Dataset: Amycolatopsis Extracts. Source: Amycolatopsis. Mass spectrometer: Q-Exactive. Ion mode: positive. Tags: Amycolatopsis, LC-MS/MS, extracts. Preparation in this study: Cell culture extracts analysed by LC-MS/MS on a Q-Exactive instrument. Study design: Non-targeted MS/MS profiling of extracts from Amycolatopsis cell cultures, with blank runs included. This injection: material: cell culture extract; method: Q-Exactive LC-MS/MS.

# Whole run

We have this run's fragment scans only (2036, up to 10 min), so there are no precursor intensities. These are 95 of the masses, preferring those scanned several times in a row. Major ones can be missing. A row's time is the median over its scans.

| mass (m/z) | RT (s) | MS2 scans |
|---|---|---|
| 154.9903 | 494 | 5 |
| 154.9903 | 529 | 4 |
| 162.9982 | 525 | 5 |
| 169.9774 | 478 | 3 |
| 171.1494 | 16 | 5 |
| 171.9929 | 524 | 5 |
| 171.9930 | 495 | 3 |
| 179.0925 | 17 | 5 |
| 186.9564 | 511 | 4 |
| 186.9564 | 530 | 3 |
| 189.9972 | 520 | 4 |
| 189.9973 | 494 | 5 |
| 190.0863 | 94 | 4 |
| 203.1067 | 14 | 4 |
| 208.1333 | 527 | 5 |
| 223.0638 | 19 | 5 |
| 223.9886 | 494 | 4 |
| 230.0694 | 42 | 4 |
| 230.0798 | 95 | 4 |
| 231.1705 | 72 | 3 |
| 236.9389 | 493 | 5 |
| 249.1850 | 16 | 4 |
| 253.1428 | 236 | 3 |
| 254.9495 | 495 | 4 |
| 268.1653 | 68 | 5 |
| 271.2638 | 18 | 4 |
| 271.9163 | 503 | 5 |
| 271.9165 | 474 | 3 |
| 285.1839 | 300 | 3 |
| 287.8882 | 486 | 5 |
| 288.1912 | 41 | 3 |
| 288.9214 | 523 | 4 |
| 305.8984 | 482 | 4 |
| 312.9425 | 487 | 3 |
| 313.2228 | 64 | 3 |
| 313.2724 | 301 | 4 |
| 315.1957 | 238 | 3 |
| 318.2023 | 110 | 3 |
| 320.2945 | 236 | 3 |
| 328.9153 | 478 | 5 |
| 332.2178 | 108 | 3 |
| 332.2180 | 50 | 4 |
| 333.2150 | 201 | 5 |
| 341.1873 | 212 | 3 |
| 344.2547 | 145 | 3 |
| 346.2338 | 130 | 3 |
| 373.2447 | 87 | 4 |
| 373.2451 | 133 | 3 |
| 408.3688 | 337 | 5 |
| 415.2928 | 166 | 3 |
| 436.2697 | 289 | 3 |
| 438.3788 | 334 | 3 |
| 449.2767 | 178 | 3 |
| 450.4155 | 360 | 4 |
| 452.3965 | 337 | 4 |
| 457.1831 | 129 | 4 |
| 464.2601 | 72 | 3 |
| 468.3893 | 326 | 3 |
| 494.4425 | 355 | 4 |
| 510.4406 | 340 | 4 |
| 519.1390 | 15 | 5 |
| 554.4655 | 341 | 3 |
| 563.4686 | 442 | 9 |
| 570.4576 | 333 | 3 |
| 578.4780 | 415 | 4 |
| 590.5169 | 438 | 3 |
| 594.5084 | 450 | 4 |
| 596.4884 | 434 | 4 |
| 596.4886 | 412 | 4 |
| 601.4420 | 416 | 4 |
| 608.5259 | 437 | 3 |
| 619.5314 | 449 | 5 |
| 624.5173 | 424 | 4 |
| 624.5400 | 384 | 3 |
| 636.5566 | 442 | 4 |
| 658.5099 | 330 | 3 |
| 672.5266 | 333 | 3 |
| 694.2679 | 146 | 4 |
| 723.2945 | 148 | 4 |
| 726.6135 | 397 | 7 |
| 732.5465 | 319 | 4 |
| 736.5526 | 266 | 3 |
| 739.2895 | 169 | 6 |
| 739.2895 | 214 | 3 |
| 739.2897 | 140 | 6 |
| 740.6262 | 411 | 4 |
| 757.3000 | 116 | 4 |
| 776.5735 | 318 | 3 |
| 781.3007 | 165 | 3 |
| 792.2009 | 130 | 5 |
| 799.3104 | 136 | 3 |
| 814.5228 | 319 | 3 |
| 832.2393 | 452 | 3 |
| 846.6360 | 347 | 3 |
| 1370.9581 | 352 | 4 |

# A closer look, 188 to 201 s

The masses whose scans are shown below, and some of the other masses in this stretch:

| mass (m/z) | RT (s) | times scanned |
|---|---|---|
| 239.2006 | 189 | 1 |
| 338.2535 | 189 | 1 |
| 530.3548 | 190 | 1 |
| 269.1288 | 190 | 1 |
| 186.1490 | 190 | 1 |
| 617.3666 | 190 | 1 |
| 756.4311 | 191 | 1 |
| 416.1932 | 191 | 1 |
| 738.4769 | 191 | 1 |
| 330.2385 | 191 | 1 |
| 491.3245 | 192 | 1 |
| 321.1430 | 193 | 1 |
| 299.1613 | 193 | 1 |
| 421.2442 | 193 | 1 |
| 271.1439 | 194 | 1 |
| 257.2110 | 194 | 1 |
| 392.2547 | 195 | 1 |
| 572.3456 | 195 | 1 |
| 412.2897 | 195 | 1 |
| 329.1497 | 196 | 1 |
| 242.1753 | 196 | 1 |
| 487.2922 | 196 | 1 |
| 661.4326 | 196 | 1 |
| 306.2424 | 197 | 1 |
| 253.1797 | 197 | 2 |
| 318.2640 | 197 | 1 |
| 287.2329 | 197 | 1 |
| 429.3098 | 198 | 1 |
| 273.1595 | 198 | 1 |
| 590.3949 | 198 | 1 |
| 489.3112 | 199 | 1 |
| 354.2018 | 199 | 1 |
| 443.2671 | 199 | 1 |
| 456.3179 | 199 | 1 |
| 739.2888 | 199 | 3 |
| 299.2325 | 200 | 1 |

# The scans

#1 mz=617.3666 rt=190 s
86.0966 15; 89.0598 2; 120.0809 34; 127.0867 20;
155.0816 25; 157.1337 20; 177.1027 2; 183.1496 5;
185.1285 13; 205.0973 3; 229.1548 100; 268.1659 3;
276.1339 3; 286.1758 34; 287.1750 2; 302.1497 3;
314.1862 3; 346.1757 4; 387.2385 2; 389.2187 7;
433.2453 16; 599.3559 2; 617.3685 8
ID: Candidate ion formulas, none certain: C31H49N6O7+, score 0.13. Fragments with one fitting formula: 157.1337 C8H17N2O+, 155.0816 C7H11N2O2+, 127.0867 C6H11N2O+, 120.0809 C8H10N+, 86.0966 C5H12N+. Often a marker: 120.0809 (phenylalanine immonium), 86.0966 (leucine or isoleucine immonium); isomers are possible.

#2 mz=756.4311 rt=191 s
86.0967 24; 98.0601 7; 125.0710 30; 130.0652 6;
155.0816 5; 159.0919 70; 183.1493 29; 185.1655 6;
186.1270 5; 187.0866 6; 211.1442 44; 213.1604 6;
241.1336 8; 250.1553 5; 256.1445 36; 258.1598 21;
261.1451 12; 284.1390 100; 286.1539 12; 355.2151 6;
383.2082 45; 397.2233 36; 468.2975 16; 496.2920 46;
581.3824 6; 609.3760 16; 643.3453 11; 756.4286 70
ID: Fragments with one fitting formula: 159.0919 C10H11N2+, 130.0652 C9H8N+, 86.0967 C5H12N+. Often a marker: 159.0919 (tryptophan immonium), 86.0967 (leucine or isoleucine immonium); isomers are possible.

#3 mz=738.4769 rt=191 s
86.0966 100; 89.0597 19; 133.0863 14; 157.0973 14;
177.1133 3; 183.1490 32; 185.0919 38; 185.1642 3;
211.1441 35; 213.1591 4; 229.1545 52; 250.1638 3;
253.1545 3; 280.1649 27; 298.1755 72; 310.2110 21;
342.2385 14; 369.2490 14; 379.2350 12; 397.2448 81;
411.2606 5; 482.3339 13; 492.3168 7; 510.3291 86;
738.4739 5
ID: Fragments with one fitting formula: 157.0973 C7H13N2O2+, 133.0863 C6H13O3+, 89.0597 C4H9O2+, 86.0966 C5H12N+. Often a marker: 89.0597 (polyethylene glycol unit), 86.0966 (leucine or isoleucine immonium); isomers are possible.

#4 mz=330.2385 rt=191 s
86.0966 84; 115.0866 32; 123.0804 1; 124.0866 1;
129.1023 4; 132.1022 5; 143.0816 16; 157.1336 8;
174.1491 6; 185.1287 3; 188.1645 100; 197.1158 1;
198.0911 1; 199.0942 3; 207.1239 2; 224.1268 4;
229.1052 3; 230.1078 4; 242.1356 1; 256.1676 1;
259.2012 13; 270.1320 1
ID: Likely formula C16H31N3O4 ([M+H]+, ion C16H32N3O4+). (p = 0.98). Class: Polypeptides.
Fragment ions: 86.0966 C5H12N+ | 115.0866 C5H11N2O+ | 129.1023 C6H13N2O+ | 132.1022 C6H14NO2+ | 143.0816 C6H11N2O2+ | 157.1336 C8H17N2O+ | 174.1491 C9H20NO2+ | 188.1645 C10H22NO2+ | 259.2012 C13H27N2O3+ (loss of C3H5NO)

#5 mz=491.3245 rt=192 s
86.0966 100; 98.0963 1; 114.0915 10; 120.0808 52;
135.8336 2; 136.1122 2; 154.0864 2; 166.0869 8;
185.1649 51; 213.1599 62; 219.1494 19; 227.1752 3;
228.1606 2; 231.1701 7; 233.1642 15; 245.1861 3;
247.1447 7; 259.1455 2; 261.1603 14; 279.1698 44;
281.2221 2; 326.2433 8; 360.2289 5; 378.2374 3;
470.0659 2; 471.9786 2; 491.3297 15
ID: [M+H]+ of C26H42N4O5; a weak lead is CC(C)CC(N)C(=O)NC(CC(C)C)C(=O)NC(C(=O)NC(Cc1ccccc1)C(=O)O)C(C)C or something close to it. (p = 0.53).
Fragment ions: 86.0966 C5H12N+ | 114.0915 C6H12NO+ | 120.0808 C8H10N+ | 166.0869 C9H12NO2+ | 185.1649 C10H21N2O+ | 213.1599 C11H21N2O2+ | 219.1494 C13H19N2O+ | 231.1701 C11H23N2O3+ | 233.1642 C14H21N2O+ | 247.1447 C14H19N2O2+ | 261.1603 C15H21N2O2+ | 279.1698 C15H23N2O3+ | 326.2433 C17H32N3O3+ | 360.2289 C20H30N3O3+

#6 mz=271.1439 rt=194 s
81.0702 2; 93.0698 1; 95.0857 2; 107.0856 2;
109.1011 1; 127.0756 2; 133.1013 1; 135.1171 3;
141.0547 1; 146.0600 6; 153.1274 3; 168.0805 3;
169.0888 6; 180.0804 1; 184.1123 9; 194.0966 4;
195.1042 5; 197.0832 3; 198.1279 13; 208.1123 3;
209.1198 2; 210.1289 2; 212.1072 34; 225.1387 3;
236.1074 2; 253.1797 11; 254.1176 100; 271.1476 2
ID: Likely formula C16H18N2O2 ([M+H]+, ion C16H19N2O2+). (p = 0.92).
Fragment ions: 146.0600 C9H8NO+ | 184.1123 C13H14N+ (loss of C3H5NO2) | 198.1279 C14H16N+ (loss of C2H3NO2) | 212.1072 C14H14NO+ (loss of C2H5NO) | 254.1176 C16H16NO2+ (loss of NH3) | 271.1476 C16H19N2O2+ precursor
Structure candidates for C16H18N2O2 [M+H]+, most likely first: C=C(C)C=Cc1cccc2[nH]cc(CC(N)C(=O)O)c12 (0.13) | C=C(C)C=Cc1cccc2c(CC(N)C(=O)O)c[nH]c12 (in silico) (0.08) | C=C(C)C=Cc1ccc2[nH]cc(CC(N)C(=O)O)c2c1 (in silico) (0.03) | none of these (0.76)

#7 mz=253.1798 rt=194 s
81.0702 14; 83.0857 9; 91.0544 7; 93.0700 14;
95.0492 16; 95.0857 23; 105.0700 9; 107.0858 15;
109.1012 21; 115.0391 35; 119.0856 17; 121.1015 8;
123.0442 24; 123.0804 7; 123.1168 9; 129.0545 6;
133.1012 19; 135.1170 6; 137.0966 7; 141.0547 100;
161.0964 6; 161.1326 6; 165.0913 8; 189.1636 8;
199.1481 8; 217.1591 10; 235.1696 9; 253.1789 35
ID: Likely formula C15H24O3 ([M+H]+, ion C15H25O3+). (p = 0.85).
Fragment ions: 81.0702 C6H9+ | 83.0857 C6H11+ | 91.0544 C7H7+ | 93.0700 C7H9+ | 95.0492 C6H7O+ | 95.0857 C7H11+ | 105.0700 C8H9+ | 107.0858 C8H11+ | 109.1012 C8H13+ | 115.0391 C5H7O3+ | 119.0856 C9H11+ | 121.1015 C9H13+ | 123.0442 C7H7O2+ | 123.0804 C8H11O+ | 123.1168 C9H15+ | 129.0545 C6H9O3+ | 133.1012 C10H13+ | 135.1170 C10H15+ | 137.0966 C9H13O+ | 141.0547 C7H9O3+ | 161.1326 C12H17+ (loss of C3H8O3) | 165.0913 C10H13O2+ (loss of C5H12O) | 189.1636 C14H21+ (loss of CH2O2 + H2O) | 199.1481 C15H19+ (loss of 3 H2O) | 217.1591 C15H21O+ (loss of 2 H2O) | 235.1696 C15H23O2+ (loss of H2O) | 253.1789 C15H25O3+ precursor

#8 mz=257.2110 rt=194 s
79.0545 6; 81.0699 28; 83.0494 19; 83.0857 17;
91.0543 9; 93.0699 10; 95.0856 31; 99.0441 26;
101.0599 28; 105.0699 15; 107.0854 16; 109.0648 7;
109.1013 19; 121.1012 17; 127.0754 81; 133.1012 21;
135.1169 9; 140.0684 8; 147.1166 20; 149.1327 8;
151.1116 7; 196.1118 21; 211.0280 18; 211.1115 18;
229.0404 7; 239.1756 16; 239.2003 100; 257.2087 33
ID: The ion is C15H29O3+. (p = 0.95).
Fragment ions: 79.0545 C6H7+ | 81.0699 C6H9+ | 83.0494 C5H7O+ | 83.0857 C6H11+ | 91.0543 C7H7+ | 93.0699 C7H9+ | 95.0856 C7H11+ | 99.0441 C5H7O2+ | 101.0599 C5H9O2+ | 105.0699 C8H9+ | 107.0854 C8H11+ | 109.0648 C7H9O+ | 109.1013 C8H13+ | 121.1012 C9H13+ | 127.0754 C7H11O2+ | 133.1012 C10H13+ | 135.1169 C10H15+ | 239.2003 C15H27O2+ (loss of H2O) | 257.2087 C15H29O3+ precursor

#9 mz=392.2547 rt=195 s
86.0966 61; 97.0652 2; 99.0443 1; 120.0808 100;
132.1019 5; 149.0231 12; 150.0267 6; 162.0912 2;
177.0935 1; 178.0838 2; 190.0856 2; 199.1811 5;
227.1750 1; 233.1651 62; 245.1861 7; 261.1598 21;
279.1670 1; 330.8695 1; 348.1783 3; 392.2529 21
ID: [M+H]+ of C21H33N3O4; a weak lead is Phe-Leu-Ile, CCC(C)C(NC(=O)C(CC(C)C)NC(=O)C(N)Cc1ccccc1)C(=O)O or something close to it. (p = 0.52). Class: Polypeptides.
Fragment ions: 86.0966 C5H12N+ | 120.0808 C8H10N+ | 132.1019 C6H14NO2+ | 149.0231 C8H5O3+ | 199.1811 C11H23N2O+ | 233.1651 C14H21N2O+ | 245.1861 C12H25N2O3+ | 261.1598 C15H21N2O2+ | 392.2529 C21H34N3O4+ precursor

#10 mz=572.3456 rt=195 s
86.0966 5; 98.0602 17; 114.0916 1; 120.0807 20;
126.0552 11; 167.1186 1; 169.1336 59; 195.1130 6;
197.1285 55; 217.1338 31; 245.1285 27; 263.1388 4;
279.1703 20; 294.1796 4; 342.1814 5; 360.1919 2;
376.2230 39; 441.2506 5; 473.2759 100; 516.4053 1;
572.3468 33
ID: [M+H]+ of C30H45N5O6; a weak lead is CC(C)CC(NC(=O)C(Cc1ccccc1)NC(=O)C1CCCN1C(=O)C1CCCN1C(=O)C(N)C(C)C)C(=O)O or something close to it. (p = 0.57). Class: Polypeptides.
Fragment ions: 86.0966 C5H12N+ | 98.0602 C5H8NO+ | 120.0807 C8H10N+ | 126.0552 C6H8NO2+ | 169.1336 C9H17N2O+ | 195.1130 C10H15N2O2+ | 197.1285 C10H17N2O2+ | 217.1338 C13H17N2O+ | 245.1285 C14H17N2O2+ | 263.1388 C14H19N2O3+ | 279.1703 C15H23N2O3+ | 342.1814 C19H24N3O3+ | 376.2230 C20H30N3O4+ | 441.2506 C24H33N4O4+ | 473.2759 C25H37N4O5+ (loss of C5H9NO) | 572.3468 C30H46N5O6+ precursor

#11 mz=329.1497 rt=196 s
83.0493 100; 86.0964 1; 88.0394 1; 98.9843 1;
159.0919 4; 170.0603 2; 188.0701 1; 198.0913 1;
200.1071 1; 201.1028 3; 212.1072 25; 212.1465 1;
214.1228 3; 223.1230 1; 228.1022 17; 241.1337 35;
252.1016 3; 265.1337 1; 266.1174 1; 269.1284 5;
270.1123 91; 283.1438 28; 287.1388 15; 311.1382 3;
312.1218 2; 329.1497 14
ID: Likely formula C18H20N2O4 ([M+H]+, ion C18H21N2O4+). (p = 0.99). Class: Carboxylic acids and derivatives.
Fragment ions: 83.0493 C5H7O+ | 212.1072 C14H14NO+ | 228.1022 C14H14NO2+ | 241.1337 C15H17N2O+ (loss of C3H4O3) | 269.1284 C16H17N2O2+ (loss of C2H4O2) | 270.1123 C16H16NO3+ (loss of C2H5NO) | 283.1438 C17H19N2O2+ (loss of CH2O2) | 287.1388 C16H19N2O3+ (loss of C2H2O) | 329.1497 C18H21N2O4+ precursor

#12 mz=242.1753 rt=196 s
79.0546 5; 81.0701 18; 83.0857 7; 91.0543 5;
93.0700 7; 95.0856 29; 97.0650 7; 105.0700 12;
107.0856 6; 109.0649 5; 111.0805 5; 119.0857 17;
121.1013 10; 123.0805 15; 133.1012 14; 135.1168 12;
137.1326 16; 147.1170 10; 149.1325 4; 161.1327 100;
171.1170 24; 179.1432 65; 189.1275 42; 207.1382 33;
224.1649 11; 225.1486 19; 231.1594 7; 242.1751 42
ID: The ion is C13H24NO3+. (p = 0.99).
Fragment ions: 79.0546 C6H7+ | 81.0701 C6H9+ | 83.0857 C6H11+ | 91.0543 C7H7+ | 93.0700 C7H9+ | 95.0856 C7H11+ | 97.0650 C6H9O+ | 105.0700 C8H9+ | 107.0856 C8H11+ | 109.0649 C7H9O+ | 111.0805 C7H11O+ | 119.0857 C9H11+ | 121.1013 C9H13+ | 123.0805 C8H11O+ | 133.1012 C10H13+ | 135.1168 C10H15+ | 137.1326 C10H17+ | 147.1170 C11H15+ | 149.1325 C11H17+ (loss of C2H7NO3) | 161.1327 C12H17+ | 171.1170 C13H15+ | 179.1432 C12H19O+ (loss of CH5NO2) | 189.1275 C13H17O+ (loss of 2 H2O + NH3) | 207.1382 C13H19O2+ (loss of H2O + NH3) | 224.1649 C13H22NO2+ (loss of H2O) | 225.1486 C13H21O3+ (loss of NH3) | 242.1751 C13H24NO3+ precursor

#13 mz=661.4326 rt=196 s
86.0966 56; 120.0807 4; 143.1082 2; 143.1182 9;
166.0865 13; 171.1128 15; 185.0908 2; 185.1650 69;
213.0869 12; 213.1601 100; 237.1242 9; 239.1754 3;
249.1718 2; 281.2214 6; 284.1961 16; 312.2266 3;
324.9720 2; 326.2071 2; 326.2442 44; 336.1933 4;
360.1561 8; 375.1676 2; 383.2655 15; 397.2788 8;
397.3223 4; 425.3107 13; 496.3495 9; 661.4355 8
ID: Fragments with one fitting formula: 143.1182 C7H15N2O+, 86.0966 C5H12N+. Often a marker: 86.0966 (leucine or isoleucine immonium); isomers are possible.

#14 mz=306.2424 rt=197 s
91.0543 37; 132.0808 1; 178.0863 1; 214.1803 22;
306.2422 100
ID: The ion is C19H32NO2+. (p = 1.00).
Fragment ions: 91.0543 C7H7+ | 214.1803 C12H24NO2+ (loss of C7H8) | 306.2422 C19H32NO2+ precursor

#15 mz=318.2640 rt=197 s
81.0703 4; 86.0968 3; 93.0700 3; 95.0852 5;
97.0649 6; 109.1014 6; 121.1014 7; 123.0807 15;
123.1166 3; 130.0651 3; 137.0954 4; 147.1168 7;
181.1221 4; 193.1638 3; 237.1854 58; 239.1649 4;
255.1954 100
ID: The ion is C17H36NO4+. (p = 0.99). Class: Fatty Acyls.
Fragment ions: 95.0852 C7H11+ | 97.0649 C6H9O+ | 109.1014 C8H13+ | 121.1014 C9H13+ | 123.0807 C8H11O+ | 137.0954 C9H13O+ | 147.1168 C11H15+ | 237.1854 C15H25O2+ | 255.1954 C15H27O3+

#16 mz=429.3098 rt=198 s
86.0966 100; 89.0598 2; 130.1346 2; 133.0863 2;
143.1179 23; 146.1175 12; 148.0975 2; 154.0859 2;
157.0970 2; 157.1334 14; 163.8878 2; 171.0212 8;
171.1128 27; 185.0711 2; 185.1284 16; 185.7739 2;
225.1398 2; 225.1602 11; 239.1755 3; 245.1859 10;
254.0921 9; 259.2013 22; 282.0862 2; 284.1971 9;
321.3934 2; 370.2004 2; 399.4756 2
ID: Likely formula C21H40N4O5 ([M+H]+, ion C21H41N4O5+). (p = 0.82).
Fragment ions: 86.0966 C5H12N+ | 143.1179 C7H15N2O+ | 146.1175 C7H16NO2+ | 157.1334 C8H17N2O+ | 171.1128 C8H15N2O2+ | 185.1284 C9H17N2O2+ | 225.1602 C12H21N2O2+ | 245.1859 C12H25N2O3+ | 259.2013 C13H27N2O3+ | 284.1971 C14H26N3O3+

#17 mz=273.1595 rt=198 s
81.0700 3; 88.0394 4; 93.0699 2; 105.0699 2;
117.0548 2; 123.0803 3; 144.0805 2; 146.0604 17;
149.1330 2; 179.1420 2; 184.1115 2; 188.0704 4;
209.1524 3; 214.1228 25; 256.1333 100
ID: The ion is C16H21N2O2+. (p = 1.00). Class: Indoles and derivatives.
Fragment ions: 88.0394 C3H6NO2+ | 146.0604 C9H8NO+ | 214.1228 C14H16NO+ (loss of C2H5NO) | 256.1333 C16H18NO2+ (loss of NH3)

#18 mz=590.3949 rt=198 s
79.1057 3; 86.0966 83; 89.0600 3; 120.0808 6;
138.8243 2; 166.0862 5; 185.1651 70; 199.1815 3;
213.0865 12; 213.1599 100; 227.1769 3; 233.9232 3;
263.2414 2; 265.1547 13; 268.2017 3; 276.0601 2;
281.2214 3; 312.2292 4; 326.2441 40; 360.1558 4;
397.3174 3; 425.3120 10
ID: Likely formula C31H51N5O6 ([M+H]+, ion C31H52N5O6+). (p = 0.95).
Fragment ions: 86.0966 C5H12N+ | 120.0808 C8H10N+ | 166.0862 C9H12NO2+ | 185.1651 C10H21N2O+ | 213.0865 C9H13N2O4+ | 213.1599 C11H21N2O2+ | 265.1547 C14H21N2O3+ | 312.2292 C16H30N3O3+ | 326.2441 C17H32N3O3+ | 360.1558 C18H22N3O5+ | 425.3120 C22H41N4O4+

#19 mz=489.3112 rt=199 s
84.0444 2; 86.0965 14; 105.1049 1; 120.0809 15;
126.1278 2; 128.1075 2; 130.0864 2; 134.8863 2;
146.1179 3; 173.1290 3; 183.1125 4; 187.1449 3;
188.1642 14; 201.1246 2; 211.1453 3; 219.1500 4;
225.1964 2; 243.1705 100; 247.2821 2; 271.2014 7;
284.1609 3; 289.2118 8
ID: Candidate ion formulas, none certain: C31H41N2O3+, score 0.42. Fragments with one fitting formula: 120.0809 C8H10N+, 86.0965 C5H12N+. Often a marker: 120.0809 (phenylalanine immonium); isomers are possible.

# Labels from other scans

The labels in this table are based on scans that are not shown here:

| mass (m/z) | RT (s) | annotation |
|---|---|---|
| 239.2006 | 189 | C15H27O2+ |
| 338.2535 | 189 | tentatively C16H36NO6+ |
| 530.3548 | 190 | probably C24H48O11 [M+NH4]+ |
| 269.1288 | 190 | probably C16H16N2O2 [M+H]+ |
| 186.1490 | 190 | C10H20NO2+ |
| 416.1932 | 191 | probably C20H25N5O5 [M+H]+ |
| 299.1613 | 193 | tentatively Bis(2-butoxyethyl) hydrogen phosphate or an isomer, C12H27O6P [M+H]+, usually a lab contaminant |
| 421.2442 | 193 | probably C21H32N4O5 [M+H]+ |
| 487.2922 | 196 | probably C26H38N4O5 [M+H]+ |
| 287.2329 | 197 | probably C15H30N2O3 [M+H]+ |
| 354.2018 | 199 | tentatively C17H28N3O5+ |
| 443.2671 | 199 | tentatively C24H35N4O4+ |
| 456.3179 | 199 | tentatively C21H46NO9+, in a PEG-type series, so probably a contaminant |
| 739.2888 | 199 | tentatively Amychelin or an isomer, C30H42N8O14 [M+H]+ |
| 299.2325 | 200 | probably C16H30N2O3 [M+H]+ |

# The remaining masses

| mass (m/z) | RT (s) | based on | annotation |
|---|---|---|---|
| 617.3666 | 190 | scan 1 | unknown |
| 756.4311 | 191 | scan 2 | unknown |
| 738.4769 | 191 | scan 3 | unknown |
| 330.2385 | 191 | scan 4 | probably C16H31N3O4 [M+H]+ |
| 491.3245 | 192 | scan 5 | tentatively CC(C)CC(N)C(=O)NC(CC(C)C)C(=O)NC(C(=O)NC(Cc1ccccc1)C(=O)O)C(C)C or an isomer, C26H42N4O5 [M+H]+ |
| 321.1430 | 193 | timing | probably [M+Na]+ of the molecule that gives 299.1613 (tentatively Bis(2-butoxyethyl) hydrogen phosphate or an isomer), usually a lab contaminant |
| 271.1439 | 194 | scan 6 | probably C16H18N2O2 [M+H]+ |
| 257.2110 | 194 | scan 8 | C15H29O3+ |
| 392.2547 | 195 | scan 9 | tentatively Phe-Leu-Ile or an isomer, C21H33N3O4 [M+H]+ |
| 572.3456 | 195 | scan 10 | tentatively CC(C)CC(NC(=O)C(Cc1ccccc1)NC(=O)C1CCCN1C(=O)C1CCCN1C(=O)C(N)C(C)C)C(=O)O or an isomer, C30H45N5O6 [M+H]+ |
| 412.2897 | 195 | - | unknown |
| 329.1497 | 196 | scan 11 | probably C18H20N2O4 [M+H]+ |
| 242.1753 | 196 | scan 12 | C13H24NO3+ |
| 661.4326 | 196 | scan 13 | unknown |
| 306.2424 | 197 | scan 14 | C19H32NO2+ |
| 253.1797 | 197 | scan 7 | probably C15H24O3 [M+H]+ |
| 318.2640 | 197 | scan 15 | C17H36NO4+ |
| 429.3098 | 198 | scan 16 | probably C21H40N4O5 [M+H]+ |
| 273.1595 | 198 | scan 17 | C16H21N2O2+ |
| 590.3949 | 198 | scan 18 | probably C31H51N5O6 [M+H]+ |
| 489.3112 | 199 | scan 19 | unknown |

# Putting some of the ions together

- At 193 s, 2 masses probably come from one molecule, tentatively Bis(2-butoxyethyl) hydrogen phosphate or an isomer (C12H27O6P), usually a lab contaminant: 299.1613 [M+H]+ and 321.1430 [M+Na]+.